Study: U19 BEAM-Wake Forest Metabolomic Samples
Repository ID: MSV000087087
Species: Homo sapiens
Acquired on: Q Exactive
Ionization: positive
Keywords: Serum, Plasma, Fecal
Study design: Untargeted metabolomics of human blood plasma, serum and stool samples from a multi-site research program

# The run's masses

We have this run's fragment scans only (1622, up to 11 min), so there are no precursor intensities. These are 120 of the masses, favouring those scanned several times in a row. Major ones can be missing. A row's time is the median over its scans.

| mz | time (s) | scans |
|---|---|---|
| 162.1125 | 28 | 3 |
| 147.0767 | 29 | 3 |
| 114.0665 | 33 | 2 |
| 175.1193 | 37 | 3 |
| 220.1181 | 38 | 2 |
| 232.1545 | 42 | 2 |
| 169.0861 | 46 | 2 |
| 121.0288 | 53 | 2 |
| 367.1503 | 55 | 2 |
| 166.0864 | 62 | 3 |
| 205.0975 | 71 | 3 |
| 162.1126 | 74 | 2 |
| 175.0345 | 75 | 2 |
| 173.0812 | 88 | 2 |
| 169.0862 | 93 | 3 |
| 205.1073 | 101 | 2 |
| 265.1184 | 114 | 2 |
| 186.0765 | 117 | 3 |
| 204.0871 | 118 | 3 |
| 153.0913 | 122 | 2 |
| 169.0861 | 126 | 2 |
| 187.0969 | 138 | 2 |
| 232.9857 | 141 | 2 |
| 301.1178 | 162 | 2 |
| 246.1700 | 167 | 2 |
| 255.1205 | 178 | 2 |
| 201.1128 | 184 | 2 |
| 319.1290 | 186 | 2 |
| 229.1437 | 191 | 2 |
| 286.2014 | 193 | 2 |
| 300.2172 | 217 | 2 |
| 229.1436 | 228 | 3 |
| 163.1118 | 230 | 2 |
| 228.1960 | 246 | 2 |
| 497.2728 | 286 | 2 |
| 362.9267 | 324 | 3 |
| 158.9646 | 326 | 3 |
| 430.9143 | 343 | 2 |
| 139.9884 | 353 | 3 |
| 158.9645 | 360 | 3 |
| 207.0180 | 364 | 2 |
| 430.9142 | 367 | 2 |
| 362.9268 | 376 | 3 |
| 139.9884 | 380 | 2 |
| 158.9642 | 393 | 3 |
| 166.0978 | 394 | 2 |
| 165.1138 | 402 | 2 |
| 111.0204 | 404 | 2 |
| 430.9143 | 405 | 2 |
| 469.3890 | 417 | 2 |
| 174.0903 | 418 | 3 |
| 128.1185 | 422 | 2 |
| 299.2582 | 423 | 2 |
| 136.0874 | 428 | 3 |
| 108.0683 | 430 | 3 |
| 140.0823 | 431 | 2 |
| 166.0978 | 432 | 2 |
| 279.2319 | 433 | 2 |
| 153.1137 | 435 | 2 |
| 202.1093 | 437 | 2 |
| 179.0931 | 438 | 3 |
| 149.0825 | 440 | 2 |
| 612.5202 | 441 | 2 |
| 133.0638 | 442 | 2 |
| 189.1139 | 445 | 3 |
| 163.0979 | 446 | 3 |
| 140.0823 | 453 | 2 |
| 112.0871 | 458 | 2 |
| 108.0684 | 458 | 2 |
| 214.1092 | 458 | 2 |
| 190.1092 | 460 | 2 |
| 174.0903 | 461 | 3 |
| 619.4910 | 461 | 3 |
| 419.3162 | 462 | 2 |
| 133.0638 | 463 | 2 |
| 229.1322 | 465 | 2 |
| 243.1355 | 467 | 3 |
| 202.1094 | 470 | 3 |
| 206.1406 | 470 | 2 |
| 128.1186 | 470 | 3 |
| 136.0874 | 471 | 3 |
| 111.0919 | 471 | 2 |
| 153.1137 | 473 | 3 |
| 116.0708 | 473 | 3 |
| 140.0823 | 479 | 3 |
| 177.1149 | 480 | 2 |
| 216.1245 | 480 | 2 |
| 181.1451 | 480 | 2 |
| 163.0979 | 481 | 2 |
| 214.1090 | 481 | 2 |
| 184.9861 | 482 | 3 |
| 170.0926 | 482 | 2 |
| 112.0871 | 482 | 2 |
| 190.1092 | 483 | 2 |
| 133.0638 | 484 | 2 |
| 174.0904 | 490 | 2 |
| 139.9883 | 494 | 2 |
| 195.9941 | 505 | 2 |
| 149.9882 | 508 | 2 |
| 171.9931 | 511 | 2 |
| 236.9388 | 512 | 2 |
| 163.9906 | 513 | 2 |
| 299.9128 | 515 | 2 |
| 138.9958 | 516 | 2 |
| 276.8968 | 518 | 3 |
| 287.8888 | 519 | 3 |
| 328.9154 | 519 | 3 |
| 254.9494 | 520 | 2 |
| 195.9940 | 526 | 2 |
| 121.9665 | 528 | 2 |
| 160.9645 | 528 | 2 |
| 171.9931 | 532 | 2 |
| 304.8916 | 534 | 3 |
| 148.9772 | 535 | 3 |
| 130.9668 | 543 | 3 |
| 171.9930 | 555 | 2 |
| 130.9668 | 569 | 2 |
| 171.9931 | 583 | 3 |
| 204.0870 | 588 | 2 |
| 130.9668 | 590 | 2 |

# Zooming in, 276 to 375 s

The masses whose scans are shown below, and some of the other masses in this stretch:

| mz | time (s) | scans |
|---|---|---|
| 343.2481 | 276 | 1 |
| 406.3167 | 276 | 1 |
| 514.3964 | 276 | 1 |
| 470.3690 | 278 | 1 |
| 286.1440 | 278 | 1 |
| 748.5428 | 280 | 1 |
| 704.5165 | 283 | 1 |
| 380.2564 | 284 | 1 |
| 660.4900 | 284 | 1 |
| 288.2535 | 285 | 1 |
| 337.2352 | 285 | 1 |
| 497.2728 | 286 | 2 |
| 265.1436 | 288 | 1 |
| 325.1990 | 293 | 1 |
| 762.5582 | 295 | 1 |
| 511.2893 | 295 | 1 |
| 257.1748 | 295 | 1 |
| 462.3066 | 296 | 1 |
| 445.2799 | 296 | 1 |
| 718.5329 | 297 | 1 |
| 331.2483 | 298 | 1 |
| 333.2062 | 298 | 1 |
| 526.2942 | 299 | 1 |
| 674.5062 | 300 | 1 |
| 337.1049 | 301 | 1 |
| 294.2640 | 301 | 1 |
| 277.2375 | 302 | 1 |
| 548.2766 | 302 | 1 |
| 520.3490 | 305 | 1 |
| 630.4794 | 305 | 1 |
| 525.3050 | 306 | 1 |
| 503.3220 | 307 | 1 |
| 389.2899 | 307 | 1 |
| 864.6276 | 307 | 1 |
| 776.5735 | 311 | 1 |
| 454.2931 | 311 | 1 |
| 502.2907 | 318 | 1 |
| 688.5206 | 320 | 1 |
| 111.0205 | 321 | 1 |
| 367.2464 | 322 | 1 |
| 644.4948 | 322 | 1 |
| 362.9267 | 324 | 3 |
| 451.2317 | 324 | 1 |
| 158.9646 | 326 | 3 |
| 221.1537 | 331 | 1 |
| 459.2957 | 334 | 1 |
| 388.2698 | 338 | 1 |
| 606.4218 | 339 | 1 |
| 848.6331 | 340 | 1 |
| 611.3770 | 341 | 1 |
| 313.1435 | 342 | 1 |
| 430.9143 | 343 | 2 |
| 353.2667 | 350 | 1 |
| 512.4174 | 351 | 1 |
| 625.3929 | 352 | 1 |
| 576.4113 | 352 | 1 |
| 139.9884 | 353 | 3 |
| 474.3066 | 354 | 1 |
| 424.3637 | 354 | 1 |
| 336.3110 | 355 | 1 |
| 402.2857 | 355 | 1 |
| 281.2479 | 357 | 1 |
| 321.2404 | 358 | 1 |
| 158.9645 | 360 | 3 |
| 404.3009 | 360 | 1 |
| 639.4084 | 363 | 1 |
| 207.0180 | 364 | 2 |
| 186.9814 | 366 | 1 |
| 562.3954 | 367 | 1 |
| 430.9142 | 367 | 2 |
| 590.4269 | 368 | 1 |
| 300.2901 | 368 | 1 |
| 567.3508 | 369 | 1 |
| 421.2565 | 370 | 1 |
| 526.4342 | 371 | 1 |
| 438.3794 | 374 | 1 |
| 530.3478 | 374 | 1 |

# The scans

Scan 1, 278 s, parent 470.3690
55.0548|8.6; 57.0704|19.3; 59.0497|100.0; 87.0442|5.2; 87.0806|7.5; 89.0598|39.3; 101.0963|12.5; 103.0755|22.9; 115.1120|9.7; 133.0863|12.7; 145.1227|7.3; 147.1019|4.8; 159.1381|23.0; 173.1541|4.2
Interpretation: Ion C23H52NO8+, likely [M+NH4]+ of C23H48O8; structure open. Estimated probability 0.98. Likely class: Organooxygen compounds.
Chance of each structure for C23H48O8 [M+NH4]+:
CCCCOCCCOCCOCCOCCOCCOCCOCCOCCCC (in silico) (8%)
CCCCCOCCOCCOCCOCCOCCOCCOCCOCCCC (4%)
not listed (88%)
Peak assignments:
55.0548 C4H7+
57.0704 C4H9+
59.0497 C3H7O+
87.0442 C4H7O2+
87.0806 C5H11O+
89.0598 C4H9O2+
101.0963 C6H13O+
103.0755 C5H11O2+
115.1120 C7H15O+
133.0863 C6H13O3+
145.1227 C8H17O2+
147.1019 C7H15O3+
159.1381 C9H19O2+
173.1541 C10H21O2+

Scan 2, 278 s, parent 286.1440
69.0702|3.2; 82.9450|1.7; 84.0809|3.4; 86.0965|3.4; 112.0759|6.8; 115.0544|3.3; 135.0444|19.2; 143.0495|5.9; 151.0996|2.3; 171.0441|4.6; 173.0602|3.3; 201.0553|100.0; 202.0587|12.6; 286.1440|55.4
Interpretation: [M+H]+ of Piperine (C17H19NO3); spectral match. O=C(C=CC=Cc1ccc2c(c1)OCO2)N1CCCCC1 No standard was run, so an isomer is possible. Compound class: Alkaloids and derivatives.
Peak assignments:
69.0702 C5H9+
84.0809 C5H10N+ tetrahydropyridinium (piperidine type)
86.0965 C5H12N+ from *N1CCCCC1
112.0759 C6H10NO+ from *C(=O)N1CCCCC1
115.0544 C9H7+ loss of C8H13NO3
135.0444 C8H7O2+ loss of C9H13NO
143.0495 C10H7O+ loss of C7H13NO2
171.0441 C11H7O2+ loss of C6H13NO
173.0602 C11H9O2+ from *C=CC=Cc1ccc2c(c1)OCO2
201.0553 C12H9O3+ from *C(=O)C=CC=Cc1ccc2c(c1)OCO2
286.1440 precursor

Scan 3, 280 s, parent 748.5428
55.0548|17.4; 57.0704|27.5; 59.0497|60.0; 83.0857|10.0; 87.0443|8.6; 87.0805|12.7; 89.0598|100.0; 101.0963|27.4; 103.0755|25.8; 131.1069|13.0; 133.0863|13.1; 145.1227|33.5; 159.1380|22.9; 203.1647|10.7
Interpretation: Ion C36H78NO14+, likely [M+NH4]+ of C36H74O14; structure open. Estimated probability 0.94. Likely class: Organooxygen compounds.
Peak assignments:
55.0548 C4H7+
57.0704 C4H9+
59.0497 C3H7O+
83.0857 C6H11+
87.0443 C4H7O2+
87.0805 C5H11O+
89.0598 C4H9O2+
101.0963 C6H13O+
103.0755 C5H11O2+
131.1069 C7H15O2+
133.0863 C6H13O3+
145.1227 C8H17O2+
159.1380 C9H19O2+
203.1647 C11H23O3+

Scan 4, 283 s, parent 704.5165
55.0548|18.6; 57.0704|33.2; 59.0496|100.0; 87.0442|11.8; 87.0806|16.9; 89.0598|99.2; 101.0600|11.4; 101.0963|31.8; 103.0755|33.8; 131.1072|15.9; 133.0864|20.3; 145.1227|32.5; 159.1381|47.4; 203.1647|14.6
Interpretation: Ion C34H74NO13+, likely [M+NH4]+ of C34H70O13; structure open. Estimated probability 0.95. Likely class: Organooxygen compounds.
Peak assignments:
55.0548 C4H7+
57.0704 C4H9+
59.0496 C3H7O+
87.0442 C4H7O2+
87.0806 C5H11O+
89.0598 C4H9O2+
101.0600 C5H9O2+
101.0963 C6H13O+
103.0755 C5H11O2+
131.1072 C7H15O2+
133.0864 C6H13O3+
145.1227 C8H17O2+
159.1381 C9H19O2+
203.1647 C11H23O3+

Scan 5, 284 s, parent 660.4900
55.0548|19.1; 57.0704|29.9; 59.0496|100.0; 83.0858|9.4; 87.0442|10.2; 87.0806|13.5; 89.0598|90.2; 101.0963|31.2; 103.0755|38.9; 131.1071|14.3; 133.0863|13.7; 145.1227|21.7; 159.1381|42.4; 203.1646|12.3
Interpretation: Ion C32H70NO12+, likely [M+NH4]+ of C32H66O12; structure open. Estimated probability 0.98. Likely class: Organooxygen compounds.
Peak assignments:
55.0548 C4H7+
57.0704 C4H9+
59.0496 C3H7O+
83.0858 C6H11+
87.0442 C4H7O2+
87.0806 C5H11O+
89.0598 C4H9O2+
101.0963 C6H13O+
103.0755 C5H11O2+
131.1071 C7H15O2+
133.0863 C6H13O3+
145.1227 C8H17O2+
159.1381 C9H19O2+
203.1646 C11H23O3+

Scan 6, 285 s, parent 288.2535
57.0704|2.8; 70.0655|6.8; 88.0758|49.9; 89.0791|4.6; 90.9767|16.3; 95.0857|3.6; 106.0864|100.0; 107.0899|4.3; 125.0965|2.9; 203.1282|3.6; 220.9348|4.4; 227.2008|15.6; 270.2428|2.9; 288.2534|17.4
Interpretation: [M+H]+, C16H33NO3, CCCCCCCCCCCC(=O)N(CCO)CCO, Lauryl diethanolamide [level 2] Chain isomers are possible. (Lipids and lipid-like molecules / Fatty Acyls).
Peak assignments:
57.0704 C4H9+
70.0655 C4H8N+
88.0758 C4H10NO+
95.0857 C7H11+
106.0864 C4H12NO2+ loss of C12H22O
227.2008 C14H27O2+ loss of C2H7NO
270.2428 C16H32NO2+ loss of H2O
288.2534 precursor

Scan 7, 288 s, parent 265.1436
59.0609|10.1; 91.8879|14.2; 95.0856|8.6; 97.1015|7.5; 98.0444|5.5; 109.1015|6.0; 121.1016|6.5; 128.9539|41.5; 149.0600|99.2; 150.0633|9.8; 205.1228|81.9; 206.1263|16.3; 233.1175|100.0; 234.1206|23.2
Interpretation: Ion C15H21O4+, likely [M+H]+ of C15H20O4; structure open. Estimated probability 0.98. Likely class: Organooxygen compounds.
Chance of each structure for C15H20O4 [M+H]+:
methyl 6-(4-ethoxyphenyl)-6-oxohexanoate, CCOc1ccc(C(=O)CCCCC(=O)OC)cc1 (7%)
CCOc1ccc(C(=O)CC(C)CC(=O)OC)cc1 (in silico) (4%)
not listed (89%)
Peak assignments:
95.0856 C7H11+ loss of C8H10O4
97.1015 C7H13+ loss of C8H8O4
109.1015 C8H13+ loss of C7H8O4
121.1016 C9H13+ loss of C6H8O4
149.0600 C9H9O2+ loss of C6H12O2
205.1228 C13H17O2+ loss of C2H4O2
233.1175 C14H17O3+ loss of CH4O

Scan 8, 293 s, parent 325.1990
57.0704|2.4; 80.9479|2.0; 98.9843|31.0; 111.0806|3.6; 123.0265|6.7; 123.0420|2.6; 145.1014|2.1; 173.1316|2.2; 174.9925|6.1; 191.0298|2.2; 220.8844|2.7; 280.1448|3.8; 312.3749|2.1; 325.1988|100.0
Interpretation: Ion C16H30NaO5+, likely [M+Na]+ of C16H30O5; structure open. Another ion of the same compound would help confirm this. Estimated probability 0.92.
Peak assignments:
57.0704 C4H9+
111.0806 C7H11O+
123.0420 C5H8NaO2+
145.1014 C11H13+
325.1988 precursor

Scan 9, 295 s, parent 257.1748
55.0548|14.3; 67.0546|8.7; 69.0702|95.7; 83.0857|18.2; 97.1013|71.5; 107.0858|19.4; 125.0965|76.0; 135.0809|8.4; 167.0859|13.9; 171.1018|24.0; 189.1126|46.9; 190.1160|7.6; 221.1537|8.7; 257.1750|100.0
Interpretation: The ion is C14H25O4+. Estimated probability 1.00.
Peak assignments:
55.0548 C4H7+
67.0546 C5H7+ loss of C9H18O4
69.0702 C5H9+ loss of C9H16O4
83.0857 C6H11+ loss of C8H14O4
97.1013 C7H13+ loss of C7H12O4
107.0858 C8H11+ loss of C6H14O4
125.0965 C8H13O+ loss of C6H12O3
135.0809 C9H11O+
171.1018 C9H15O3+ loss of C5H10O
189.1126 C9H17O4+ loss of C5H8
221.1537 C14H21O2+ loss of 2 H2O
257.1750 precursor

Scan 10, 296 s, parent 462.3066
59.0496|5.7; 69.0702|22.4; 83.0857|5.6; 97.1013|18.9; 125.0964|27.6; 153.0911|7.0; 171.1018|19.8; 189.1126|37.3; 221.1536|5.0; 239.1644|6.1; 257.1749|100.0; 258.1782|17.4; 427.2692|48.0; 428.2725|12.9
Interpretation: Ion C23H44NO8+, likely [M+NH4]+ of C23H40O8; structure open. Estimated probability 0.97.
Chance of each structure for C23H40O8 [M+NH4]+:
CC(C)(COC(=O)CCCCCCCC(=O)O)COC(=O)CCCCCCCC(=O)O (in silico) (13%)
O=C(O)CCCCCCCC(=O)OCCCCCOC(=O)CCCCCCCC(=O)O (in silico) (3%)
not listed (84%)
Peak assignments:
59.0496 C3H7O+
69.0702 C5H9+
83.0857 C6H11+
97.1013 C7H13+
125.0964 C8H13O+
153.0911 C9H13O2+
171.1018 C9H15O3+
189.1126 C9H17O4+
221.1536 C14H21O2+
239.1644 C14H23O3+
257.1749 C14H25O4+
427.2692 C23H39O7+ loss of H2O + NH3

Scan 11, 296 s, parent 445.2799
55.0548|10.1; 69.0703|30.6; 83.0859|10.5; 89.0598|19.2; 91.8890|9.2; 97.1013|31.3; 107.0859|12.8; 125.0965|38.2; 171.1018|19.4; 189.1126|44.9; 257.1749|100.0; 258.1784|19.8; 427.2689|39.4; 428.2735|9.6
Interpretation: Comes out with scan 10, and the two masses fit one molecule, C23H40O8, as [M+NH4]+ there and [M+H]+ here. That would make the ion C23H41O8+.
Chance of each structure for C23H40O8 [M+H]+:
CC(C)(COC(=O)CCCCCCCC(=O)O)COC(=O)CCCCCCCC(=O)O (in silico) (17%)
O=C(O)CCCCCCCC(=O)OCCCCCOC(=O)CCCCCCCC(=O)O (in silico) (3%)
not listed (80%)
Peak assignments:
55.0548 C4H7+
69.0703 C5H9+
83.0859 C6H11+
89.0598 C4H9O2+
97.1013 C7H13+
107.0859 C8H11+
125.0965 C8H13O+
171.1018 C9H15O3+
189.1126 C9H17O4+
257.1749 C14H25O4+ loss of C9H16O4
427.2689 C23H39O7+ loss of H2O

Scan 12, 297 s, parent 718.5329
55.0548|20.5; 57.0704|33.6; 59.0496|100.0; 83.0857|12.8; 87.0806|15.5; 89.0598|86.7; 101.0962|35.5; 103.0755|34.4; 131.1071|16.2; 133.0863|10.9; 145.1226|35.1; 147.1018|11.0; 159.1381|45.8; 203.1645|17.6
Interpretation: Ion C35H76NO13+, likely [M+NH4]+ of C35H72O13; structure open. Estimated probability 0.96. Likely class: Organooxygen compounds.
Peak assignments:
55.0548 C4H7+
57.0704 C4H9+
59.0496 C3H7O+
83.0857 C6H11+
87.0806 C5H11O+
89.0598 C4H9O2+
101.0962 C6H13O+
103.0755 C5H11O2+
131.1071 C7H15O2+
133.0863 C6H13O3+
145.1226 C8H17O2+
147.1018 C7H15O3+
159.1381 C9H19O2+
203.1645 C11H23O3+

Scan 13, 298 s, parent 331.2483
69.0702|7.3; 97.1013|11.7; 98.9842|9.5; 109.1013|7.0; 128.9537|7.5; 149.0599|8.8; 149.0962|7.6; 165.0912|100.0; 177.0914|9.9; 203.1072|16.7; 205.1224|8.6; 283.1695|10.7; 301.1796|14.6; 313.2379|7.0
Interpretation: Ion C18H35O5+, likely [M+H]+ of C18H34O5; structure open. Estimated probability 0.91.
Chance of each structure for C18H34O5 [M+H]+:
CC(C)(CO)COC(=O)CCCCCCCCCCCC(=O)O (in silico) (7%)
12-(6-hydroxyhexanoyloxy)dodecanoic acid, O=C(O)CCCCCCCCCCCOC(=O)CCCCCO (7%)
13-(5-hydroxypentoxy)-13-oxotridecanoic acid, O=C(O)CCCCCCCCCCCC(=O)OCCCCCO (3%)
not listed (83%)
Peak assignments:
69.0702 C5H9+
97.1013 C7H13+
109.1013 C8H13+
149.0599 C9H9O2+
149.0962 C10H13O+
165.0912 C10H13O2+
177.0914 C11H13O2+
313.2379 C18H33O4+ loss of H2O

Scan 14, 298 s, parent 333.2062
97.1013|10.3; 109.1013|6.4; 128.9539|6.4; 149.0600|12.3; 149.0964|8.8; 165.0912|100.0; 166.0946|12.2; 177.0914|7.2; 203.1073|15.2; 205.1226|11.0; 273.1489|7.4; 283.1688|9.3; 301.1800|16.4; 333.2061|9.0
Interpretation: The ion is C20H29O4+. Estimated probability 1.00.
Peak assignments:
97.1013 C7H13+
109.1013 C8H13+
149.0600 C9H9O2+ loss of C11H20O2
149.0964 C10H13O+ loss of C10H16O3
165.0912 C10H13O2+ loss of C10H16O2
177.0914 C11H13O2+ loss of C9H16O2
203.1073 C13H15O2+ loss of C7H14O2
205.1226 C13H17O2+ loss of C7H12O2
273.1489 C17H21O3+ loss of C3H8O
283.1688 C19H23O2+
301.1800 C19H25O3+ loss of CH4O
333.2061 precursor

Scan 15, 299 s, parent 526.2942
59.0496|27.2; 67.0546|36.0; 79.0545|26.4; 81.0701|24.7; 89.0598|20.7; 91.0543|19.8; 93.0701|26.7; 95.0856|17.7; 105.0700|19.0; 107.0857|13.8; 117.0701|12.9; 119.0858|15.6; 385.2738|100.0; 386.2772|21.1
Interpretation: Lipid: LPE 22:6 (C27H44NO7P, [M+H]+).
Peak assignments:
59.0496 C3H7O+
67.0546 C5H7+
79.0545 C6H7+
81.0701 C6H9+
91.0543 C7H7+
93.0701 C7H9+
95.0856 C7H11+
105.0700 C8H9+
107.0857 C8H11+
117.0701 C9H9+
119.0858 C9H11+
385.2738 C25H37O3+ loss of C2H8NO4P

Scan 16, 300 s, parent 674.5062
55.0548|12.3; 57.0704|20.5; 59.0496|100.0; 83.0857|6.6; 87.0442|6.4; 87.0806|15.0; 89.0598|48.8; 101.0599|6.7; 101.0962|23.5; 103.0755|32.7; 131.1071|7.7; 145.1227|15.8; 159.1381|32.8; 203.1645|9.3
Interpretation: Ion C33H72NO12+, likely [M+NH4]+ of C33H68O12; structure open. Estimated probability 0.92. Likely class: Organooxygen compounds.
Peak assignments:
55.0548 C4H7+
57.0704 C4H9+
59.0496 C3H7O+
83.0857 C6H11+
87.0442 C4H7O2+
87.0806 C5H11O+
89.0598 C4H9O2+
101.0599 C5H9O2+
101.0962 C6H13O+
103.0755 C5H11O2+
131.1071 C7H15O2+
145.1227 C8H17O2+
159.1381 C9H19O2+
203.1645 C11H23O3+

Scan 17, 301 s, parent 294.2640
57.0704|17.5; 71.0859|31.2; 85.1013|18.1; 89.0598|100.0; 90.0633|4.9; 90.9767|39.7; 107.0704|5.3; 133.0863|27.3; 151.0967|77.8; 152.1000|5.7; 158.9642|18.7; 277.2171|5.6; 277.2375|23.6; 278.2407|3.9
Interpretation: Ion C15H36NO4+, likely [M+NH4]+ of C15H32O4; structure open. Estimated probability 0.99. Likely class: Organooxygen compounds.
Chance of each structure for C15H32O4 [M+NH4]+:
2-[2-(2-nonoxyethoxy)ethoxy]ethanol, CCCCCCCCCOCCOCCOCCO (49%)
2-[2-[2-(7-methyloctoxy)ethoxy]ethoxy]ethanol, CC(C)CCCCCCOCCOCCOCCO (4%)
2-[2-[2-(6-methyloctoxy)ethoxy]ethoxy]ethanol, CCC(C)CCCCCOCCOCCOCCO (4%)
not listed (43%)
Peak assignments:
57.0704 C4H9+
71.0859 C5H11+
85.1013 C6H13+
107.0704 C4H11O3+ loss of C11H25NO
151.0967 C6H15O4+ loss of C9H21N
277.2375 C15H33O4+ loss of NH3

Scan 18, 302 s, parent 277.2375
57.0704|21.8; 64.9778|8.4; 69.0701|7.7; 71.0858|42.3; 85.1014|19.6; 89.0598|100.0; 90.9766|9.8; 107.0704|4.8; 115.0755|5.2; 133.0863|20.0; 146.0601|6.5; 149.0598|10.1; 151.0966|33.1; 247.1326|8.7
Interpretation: Elutes with scan 17, and the two masses fit one molecule, C15H32O4, as [M+NH4]+ there and [M+H]+ here. [M+H]+ of C15H32O4; best candidate, uncertain: 2-[2-(2-nonoxyethoxy)ethoxy]ethanol, CCCCCCCCCOCCOCCOCCO. Estimated probability 0.64. Likely class: Organooxygen compounds.
Chance of each structure for C15H32O4 [M+H]+:
2-[2-(2-nonoxyethoxy)ethoxy]ethanol, CCCCCCCCCOCCOCCOCCO (64%)
not listed (36%)
Peak assignments:
57.0704 C4H9+
69.0701 C5H9+
71.0858 C5H11+
85.1014 C6H13+ loss of C9H20O4
107.0704 C4H11O3+ loss of C11H22O
115.0755 C6H11O2+
151.0966 C6H15O4+ loss of C9H18

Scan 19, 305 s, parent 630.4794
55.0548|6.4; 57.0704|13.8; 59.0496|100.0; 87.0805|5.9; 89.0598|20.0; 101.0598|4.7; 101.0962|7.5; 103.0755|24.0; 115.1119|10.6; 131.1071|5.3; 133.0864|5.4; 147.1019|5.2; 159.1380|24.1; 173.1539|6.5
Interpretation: Ion C31H68NO11+, likely [M+NH4]+ of C31H64O11; structure open. Estimated probability 0.96. Likely class: Organooxygen compounds.
Peak assignments:
55.0548 C4H7+
57.0704 C4H9+
59.0496 C3H7O+
87.0805 C5H11O+
89.0598 C4H9O2+
101.0598 C5H9O2+
101.0962 C6H13O+
103.0755 C5H11O2+
115.1119 C7H15O+
131.1071 C7H15O2+
133.0864 C6H13O3+
147.1019 C7H15O3+
159.1380 C9H19O2+
173.1539 C10H21O2+

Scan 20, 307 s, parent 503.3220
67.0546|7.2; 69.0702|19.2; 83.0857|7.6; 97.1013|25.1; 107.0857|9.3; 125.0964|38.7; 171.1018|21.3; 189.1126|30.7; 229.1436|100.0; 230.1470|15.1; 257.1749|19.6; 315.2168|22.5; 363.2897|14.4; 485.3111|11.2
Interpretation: Ion C26H47O9+, likely [M+H]+ of C26H46O9; structure open. Estimated probability 0.79.
Peak assignments:
67.0546 C5H7+
69.0702 C5H9+
83.0857 C6H11+
97.1013 C7H13+
107.0857 C8H11+
125.0964 C8H13O+
171.1018 C9H15O3+
189.1126 C9H17O4+
229.1436 C12H21O4+
257.1749 C14H25O4+
315.2168 C17H31O5+ loss of C9H16O4
363.2897 C23H39O3+ loss of C3H8O6
485.3111 C26H45O8+ loss of H2O

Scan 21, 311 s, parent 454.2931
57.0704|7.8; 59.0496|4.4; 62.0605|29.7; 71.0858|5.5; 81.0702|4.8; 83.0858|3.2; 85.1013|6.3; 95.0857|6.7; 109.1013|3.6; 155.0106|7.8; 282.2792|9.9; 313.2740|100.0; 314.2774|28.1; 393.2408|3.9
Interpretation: Lipid: LPE 16:0 (C21H44NO7P, [M+H]+).
Peak assignments:
57.0704 C4H9+
59.0496 C3H7O+
62.0605 C2H8NO+
71.0858 C5H11+
81.0702 C6H9+
85.1013 C6H13+
95.0857 C7H11+
155.0106 C3H8O5P+
282.2792 C18H36NO+ loss of C3H9O6P
313.2740 C19H37O3+ loss of C2H8NO4P

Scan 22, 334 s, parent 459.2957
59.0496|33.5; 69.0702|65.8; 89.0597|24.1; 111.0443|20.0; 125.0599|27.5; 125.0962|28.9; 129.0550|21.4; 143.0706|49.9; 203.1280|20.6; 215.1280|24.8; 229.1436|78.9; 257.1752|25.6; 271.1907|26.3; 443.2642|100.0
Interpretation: Ion C24H43O8+, likely [M+H]+ of C24H42O8; structure open. Estimated probability 0.92.
Peak assignments:
59.0496 C3H7O+
69.0702 C5H9+
89.0597 C4H9O2+
111.0443 C6H7O2+
125.0599 C7H9O2+
125.0962 C8H13O+
129.0550 C6H9O3+
143.0706 C7H11O3+
203.1280 C10H19O4+
215.1280 C11H19O4+
229.1436 C12H21O4+
257.1752 C14H25O4+
271.1907 C15H27O4+ loss of C9H16O4
443.2642 C23H39O8+ loss of CH4

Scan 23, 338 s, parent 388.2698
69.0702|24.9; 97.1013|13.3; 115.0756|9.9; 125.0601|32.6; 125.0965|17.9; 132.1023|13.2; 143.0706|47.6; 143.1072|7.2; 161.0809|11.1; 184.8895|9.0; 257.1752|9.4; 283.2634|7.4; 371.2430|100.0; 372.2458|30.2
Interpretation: The ion is C20H38NO6+. Estimated probability 0.92.
Peak assignments:
69.0702 C5H9+
97.1013 C7H13+
115.0756 C6H11O2+
125.0601 C7H9O2+
125.0965 C8H13O+
143.0706 C7H11O3+
143.1072 C8H15O2+
161.0809 C7H13O4+
257.1752 C14H25O4+ loss of C6H13NO2
283.2634 C18H35O2+ loss of C2H3NO4
371.2430 C20H35O6+ loss of NH3

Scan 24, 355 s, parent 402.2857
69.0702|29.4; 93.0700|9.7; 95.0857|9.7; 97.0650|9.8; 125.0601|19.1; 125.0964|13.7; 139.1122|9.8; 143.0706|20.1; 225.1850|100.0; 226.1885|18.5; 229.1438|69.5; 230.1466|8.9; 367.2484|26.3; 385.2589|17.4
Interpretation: Ion C21H40NO6+, likely [M+NH4]+ of C21H36O6; structure open. Estimated probability 0.91.
Peak assignments:
69.0702 C5H9+
93.0700 C7H9+
95.0857 C7H11+
97.0650 C6H9O+
125.0601 C7H9O2+
125.0964 C8H13O+
139.1122 C9H15O+
143.0706 C7H11O3+
225.1850 C14H25O2+ loss of C7H15NO4
229.1438 C12H21O4+ loss of C9H19NO2
367.2484 C21H35O5+ loss of H2O + NH3
385.2589 C21H37O6+ loss of NH3

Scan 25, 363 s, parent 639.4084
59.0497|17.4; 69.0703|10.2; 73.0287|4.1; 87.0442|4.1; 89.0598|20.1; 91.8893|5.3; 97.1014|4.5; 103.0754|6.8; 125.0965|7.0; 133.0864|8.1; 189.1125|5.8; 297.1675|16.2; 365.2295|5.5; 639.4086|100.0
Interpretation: Ion formula probably C33H60NaO10+. Estimated probability 0.66.
Peak assignments:
59.0497 C3H7O+
69.0703 C5H9+
73.0287 C3H5O2+
87.0442 C4H7O2+
89.0598 C4H9O2+
97.1014 C7H13+
103.0754 C5H11O2+
125.0965 C8H13O+
133.0864 C6H13O3+
189.1125 C9H17O4+
297.1675 C14H26NaO5+
365.2295 C19H34NaO5+
639.4086 precursor

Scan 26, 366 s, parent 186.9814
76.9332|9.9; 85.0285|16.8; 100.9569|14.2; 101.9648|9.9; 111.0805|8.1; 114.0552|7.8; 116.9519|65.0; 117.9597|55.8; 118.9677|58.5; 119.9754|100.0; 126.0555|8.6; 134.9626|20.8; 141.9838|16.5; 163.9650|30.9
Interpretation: Likely inorganic or metal-containing ion. Estimated probability 0.80.

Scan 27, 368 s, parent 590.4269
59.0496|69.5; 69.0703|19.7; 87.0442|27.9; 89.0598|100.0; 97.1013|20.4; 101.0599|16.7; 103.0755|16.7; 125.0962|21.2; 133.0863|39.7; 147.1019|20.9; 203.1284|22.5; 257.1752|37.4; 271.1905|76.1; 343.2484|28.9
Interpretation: Ion formula probably C31H60NO9+. A better scan would help confirm this. Estimated probability 0.72.
Chance of each structure for C31H56O9 [M+NH4]+:
CCCCCCCCCc1ccc(OCCOCCOCCOCCOCCOCCOCCOCCO)cc1 (25%)
not listed (75%)
Peak assignments:
59.0496 C3H7O+
69.0703 C5H9+
87.0442 C4H7O2+
97.1013 C7H13+
101.0599 C5H9O2+
103.0755 C5H11O2+
125.0962 C8H13O+
147.1019 C7H15O3+
203.1284 C10H19O4+
257.1752 C14H25O4+
271.1905 C15H27O4+
343.2484 C19H35O5+

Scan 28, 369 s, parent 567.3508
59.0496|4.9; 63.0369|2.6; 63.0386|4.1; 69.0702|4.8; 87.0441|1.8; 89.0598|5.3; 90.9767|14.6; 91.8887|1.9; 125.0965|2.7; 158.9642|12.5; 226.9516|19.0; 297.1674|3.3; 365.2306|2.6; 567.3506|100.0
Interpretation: Ion formula probably C29H52NaO9+. A better scan would help confirm this.

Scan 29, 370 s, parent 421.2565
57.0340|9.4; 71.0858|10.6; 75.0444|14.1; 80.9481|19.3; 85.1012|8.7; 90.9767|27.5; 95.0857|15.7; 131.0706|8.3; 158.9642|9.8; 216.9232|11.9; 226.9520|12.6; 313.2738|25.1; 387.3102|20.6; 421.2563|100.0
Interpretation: Ion C22H38NaO6+, likely [M+Na]+ of C22H38O6; structure open. Another ion of the same compound would help confirm this. Estimated probability 0.82.
Peak assignments:
57.0340 C3H5O+
71.0858 C5H11+
75.0444 C3H7O2+
85.1012 C6H13+
95.0857 C7H11+
131.0706 C6H11O3+
313.2738 C19H37O3+ loss of C3HNaO3
421.2563 precursor

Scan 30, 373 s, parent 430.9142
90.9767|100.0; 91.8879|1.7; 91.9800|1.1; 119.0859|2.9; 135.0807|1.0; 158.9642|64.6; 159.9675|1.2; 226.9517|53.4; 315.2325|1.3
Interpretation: Likely salt cluster ion. Estimated probability 0.84.

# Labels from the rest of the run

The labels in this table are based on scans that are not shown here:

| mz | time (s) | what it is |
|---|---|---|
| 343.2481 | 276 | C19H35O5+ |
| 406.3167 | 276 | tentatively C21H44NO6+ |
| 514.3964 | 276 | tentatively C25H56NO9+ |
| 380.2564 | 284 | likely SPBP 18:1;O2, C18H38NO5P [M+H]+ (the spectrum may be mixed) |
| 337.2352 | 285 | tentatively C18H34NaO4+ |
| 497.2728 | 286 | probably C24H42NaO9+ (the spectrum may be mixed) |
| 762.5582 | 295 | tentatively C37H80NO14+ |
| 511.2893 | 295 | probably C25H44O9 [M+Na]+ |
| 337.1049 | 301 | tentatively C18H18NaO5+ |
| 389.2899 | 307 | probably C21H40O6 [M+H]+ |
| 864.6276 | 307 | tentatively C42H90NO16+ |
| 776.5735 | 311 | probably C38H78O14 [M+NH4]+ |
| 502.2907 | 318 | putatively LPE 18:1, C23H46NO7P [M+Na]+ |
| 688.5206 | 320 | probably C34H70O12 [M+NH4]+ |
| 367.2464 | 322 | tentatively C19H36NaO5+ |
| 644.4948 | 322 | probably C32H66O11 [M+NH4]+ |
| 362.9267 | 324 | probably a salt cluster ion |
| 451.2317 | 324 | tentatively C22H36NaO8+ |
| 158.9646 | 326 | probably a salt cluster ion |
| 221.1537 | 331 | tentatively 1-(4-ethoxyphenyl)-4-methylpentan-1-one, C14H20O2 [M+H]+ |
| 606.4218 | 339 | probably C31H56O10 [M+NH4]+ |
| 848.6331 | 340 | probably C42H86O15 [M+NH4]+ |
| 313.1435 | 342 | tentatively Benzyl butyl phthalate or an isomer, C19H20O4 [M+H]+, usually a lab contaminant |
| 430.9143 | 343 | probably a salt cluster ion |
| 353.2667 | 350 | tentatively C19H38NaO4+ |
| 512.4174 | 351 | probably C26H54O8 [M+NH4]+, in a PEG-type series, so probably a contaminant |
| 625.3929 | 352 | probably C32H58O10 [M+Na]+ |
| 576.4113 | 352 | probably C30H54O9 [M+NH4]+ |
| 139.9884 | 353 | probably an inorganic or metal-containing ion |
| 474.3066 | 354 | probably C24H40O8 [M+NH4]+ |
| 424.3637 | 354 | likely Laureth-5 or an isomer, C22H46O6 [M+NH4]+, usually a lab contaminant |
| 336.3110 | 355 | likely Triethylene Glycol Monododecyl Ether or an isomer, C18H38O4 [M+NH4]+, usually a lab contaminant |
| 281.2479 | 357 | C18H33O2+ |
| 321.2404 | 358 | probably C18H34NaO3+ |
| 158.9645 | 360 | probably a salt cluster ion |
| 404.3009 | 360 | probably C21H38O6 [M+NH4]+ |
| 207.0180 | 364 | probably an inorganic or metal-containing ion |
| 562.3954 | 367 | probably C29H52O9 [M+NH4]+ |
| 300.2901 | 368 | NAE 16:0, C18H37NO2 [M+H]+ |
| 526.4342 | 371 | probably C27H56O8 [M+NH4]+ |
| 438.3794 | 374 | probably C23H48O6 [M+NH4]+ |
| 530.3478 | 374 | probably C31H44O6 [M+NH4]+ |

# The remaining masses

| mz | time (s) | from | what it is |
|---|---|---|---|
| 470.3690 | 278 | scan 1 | probably C23H48O8 [M+NH4]+ |
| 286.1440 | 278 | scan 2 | putatively Piperine, C17H19NO3 [M+H]+ |
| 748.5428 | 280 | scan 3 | probably C36H74O14 [M+NH4]+ |
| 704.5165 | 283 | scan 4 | probably C34H70O13 [M+NH4]+ |
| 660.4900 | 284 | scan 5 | probably C32H66O12 [M+NH4]+ |
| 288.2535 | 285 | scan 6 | putatively Lauryl diethanolamide or an isomer, C16H33NO3 [M+H]+, usually a lab contaminant |
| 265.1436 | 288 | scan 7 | probably C15H20O4 [M+H]+ |
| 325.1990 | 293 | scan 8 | probably C16H30O5 [M+Na]+ |
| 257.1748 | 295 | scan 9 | C14H25O4+ |
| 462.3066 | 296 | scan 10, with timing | probably [M+NH4]+ of the molecule that gives 445.2799 (C23H40O8) |
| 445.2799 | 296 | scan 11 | probably C23H40O8 [M+H]+ |
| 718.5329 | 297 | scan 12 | probably C35H72O13 [M+NH4]+ |
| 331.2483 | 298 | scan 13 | probably C18H34O5 [M+H]+ |
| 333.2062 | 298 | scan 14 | C20H29O4+ |
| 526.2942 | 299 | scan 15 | LPE 22:6, C27H44NO7P [M+H]+ |
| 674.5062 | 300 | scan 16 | probably C33H68O12 [M+NH4]+ |
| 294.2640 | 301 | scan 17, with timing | probably [M+NH4]+ of the molecule that gives 277.2375 (tentatively 2-[2-(2-nonoxyethoxy)ethoxy]ethanol), usually a lab contaminant |
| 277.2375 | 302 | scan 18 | tentatively 2-[2-(2-nonoxyethoxy)ethoxy]ethanol, C15H32O4 [M+H]+, usually a lab contaminant |
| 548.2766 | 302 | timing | probably [M+Na]+ of the molecule that gives 526.2942 (LPE 22:6) |
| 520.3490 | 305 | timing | probably [M+NH4]+ of the molecule that gives 503.3220 (C26H46O9) |
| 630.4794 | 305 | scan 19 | probably C31H64O11 [M+NH4]+ |
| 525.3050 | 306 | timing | probably [M+Na]+ of the molecule that gives 503.3220 (C26H46O9) |
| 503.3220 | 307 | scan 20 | probably C26H46O9 [M+H]+ |
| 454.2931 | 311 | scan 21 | LPE 16:0, C21H44NO7P [M+H]+ |
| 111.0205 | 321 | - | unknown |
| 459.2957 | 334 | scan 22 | probably C24H42O8 [M+H]+ |
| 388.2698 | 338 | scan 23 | C20H38NO6+ |
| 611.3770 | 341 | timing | probably [M+Na]+ of the molecule that gives 606.4218 (C31H56O10) |
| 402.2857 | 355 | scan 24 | probably C21H36O6 [M+NH4]+ |
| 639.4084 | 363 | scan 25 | tentatively C33H60NaO10+ |
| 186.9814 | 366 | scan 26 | probably an inorganic or metal-containing ion |
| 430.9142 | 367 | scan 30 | probably a salt cluster ion |
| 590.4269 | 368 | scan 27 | tentatively C31H60NO9+ |
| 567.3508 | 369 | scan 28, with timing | probably [M+Na]+ of the molecule that gives 562.3954 (C29H52O9) |
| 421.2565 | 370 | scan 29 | probably C22H38O6 [M+Na]+ |

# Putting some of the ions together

- At 296 s, 2 masses probably come from one molecule, C23H40O8: 445.2799 [M+H]+ and 462.3066 [M+NH4]+.
- At 299 s, 2 masses probably come from one molecule, LPE 22:6 (C27H44NO7P): 526.2942 [M+H]+ and 548.2766 [M+Na]+.
- At 302 s, 2 masses probably come from one molecule, tentatively 2-[2-(2-nonoxyethoxy)ethoxy]ethanol (C15H32O4), usually a lab contaminant: 277.2375 [M+H]+ and 294.2640 [M+NH4]+.
- At 307 s, 3 masses probably come from one molecule, C26H46O9: 503.3220 [M+H]+, 525.3050 [M+Na]+ and 520.3490 [M+NH4]+.
- At 339 s, 2 masses probably come from one molecule, C31H56O10: 606.4218 [M+NH4]+ and 611.3770 [M+Na]+.
- At 367 s, 2 masses probably come from one molecule, C29H52O9: 562.3954 [M+NH4]+ and 567.3508 [M+Na]+.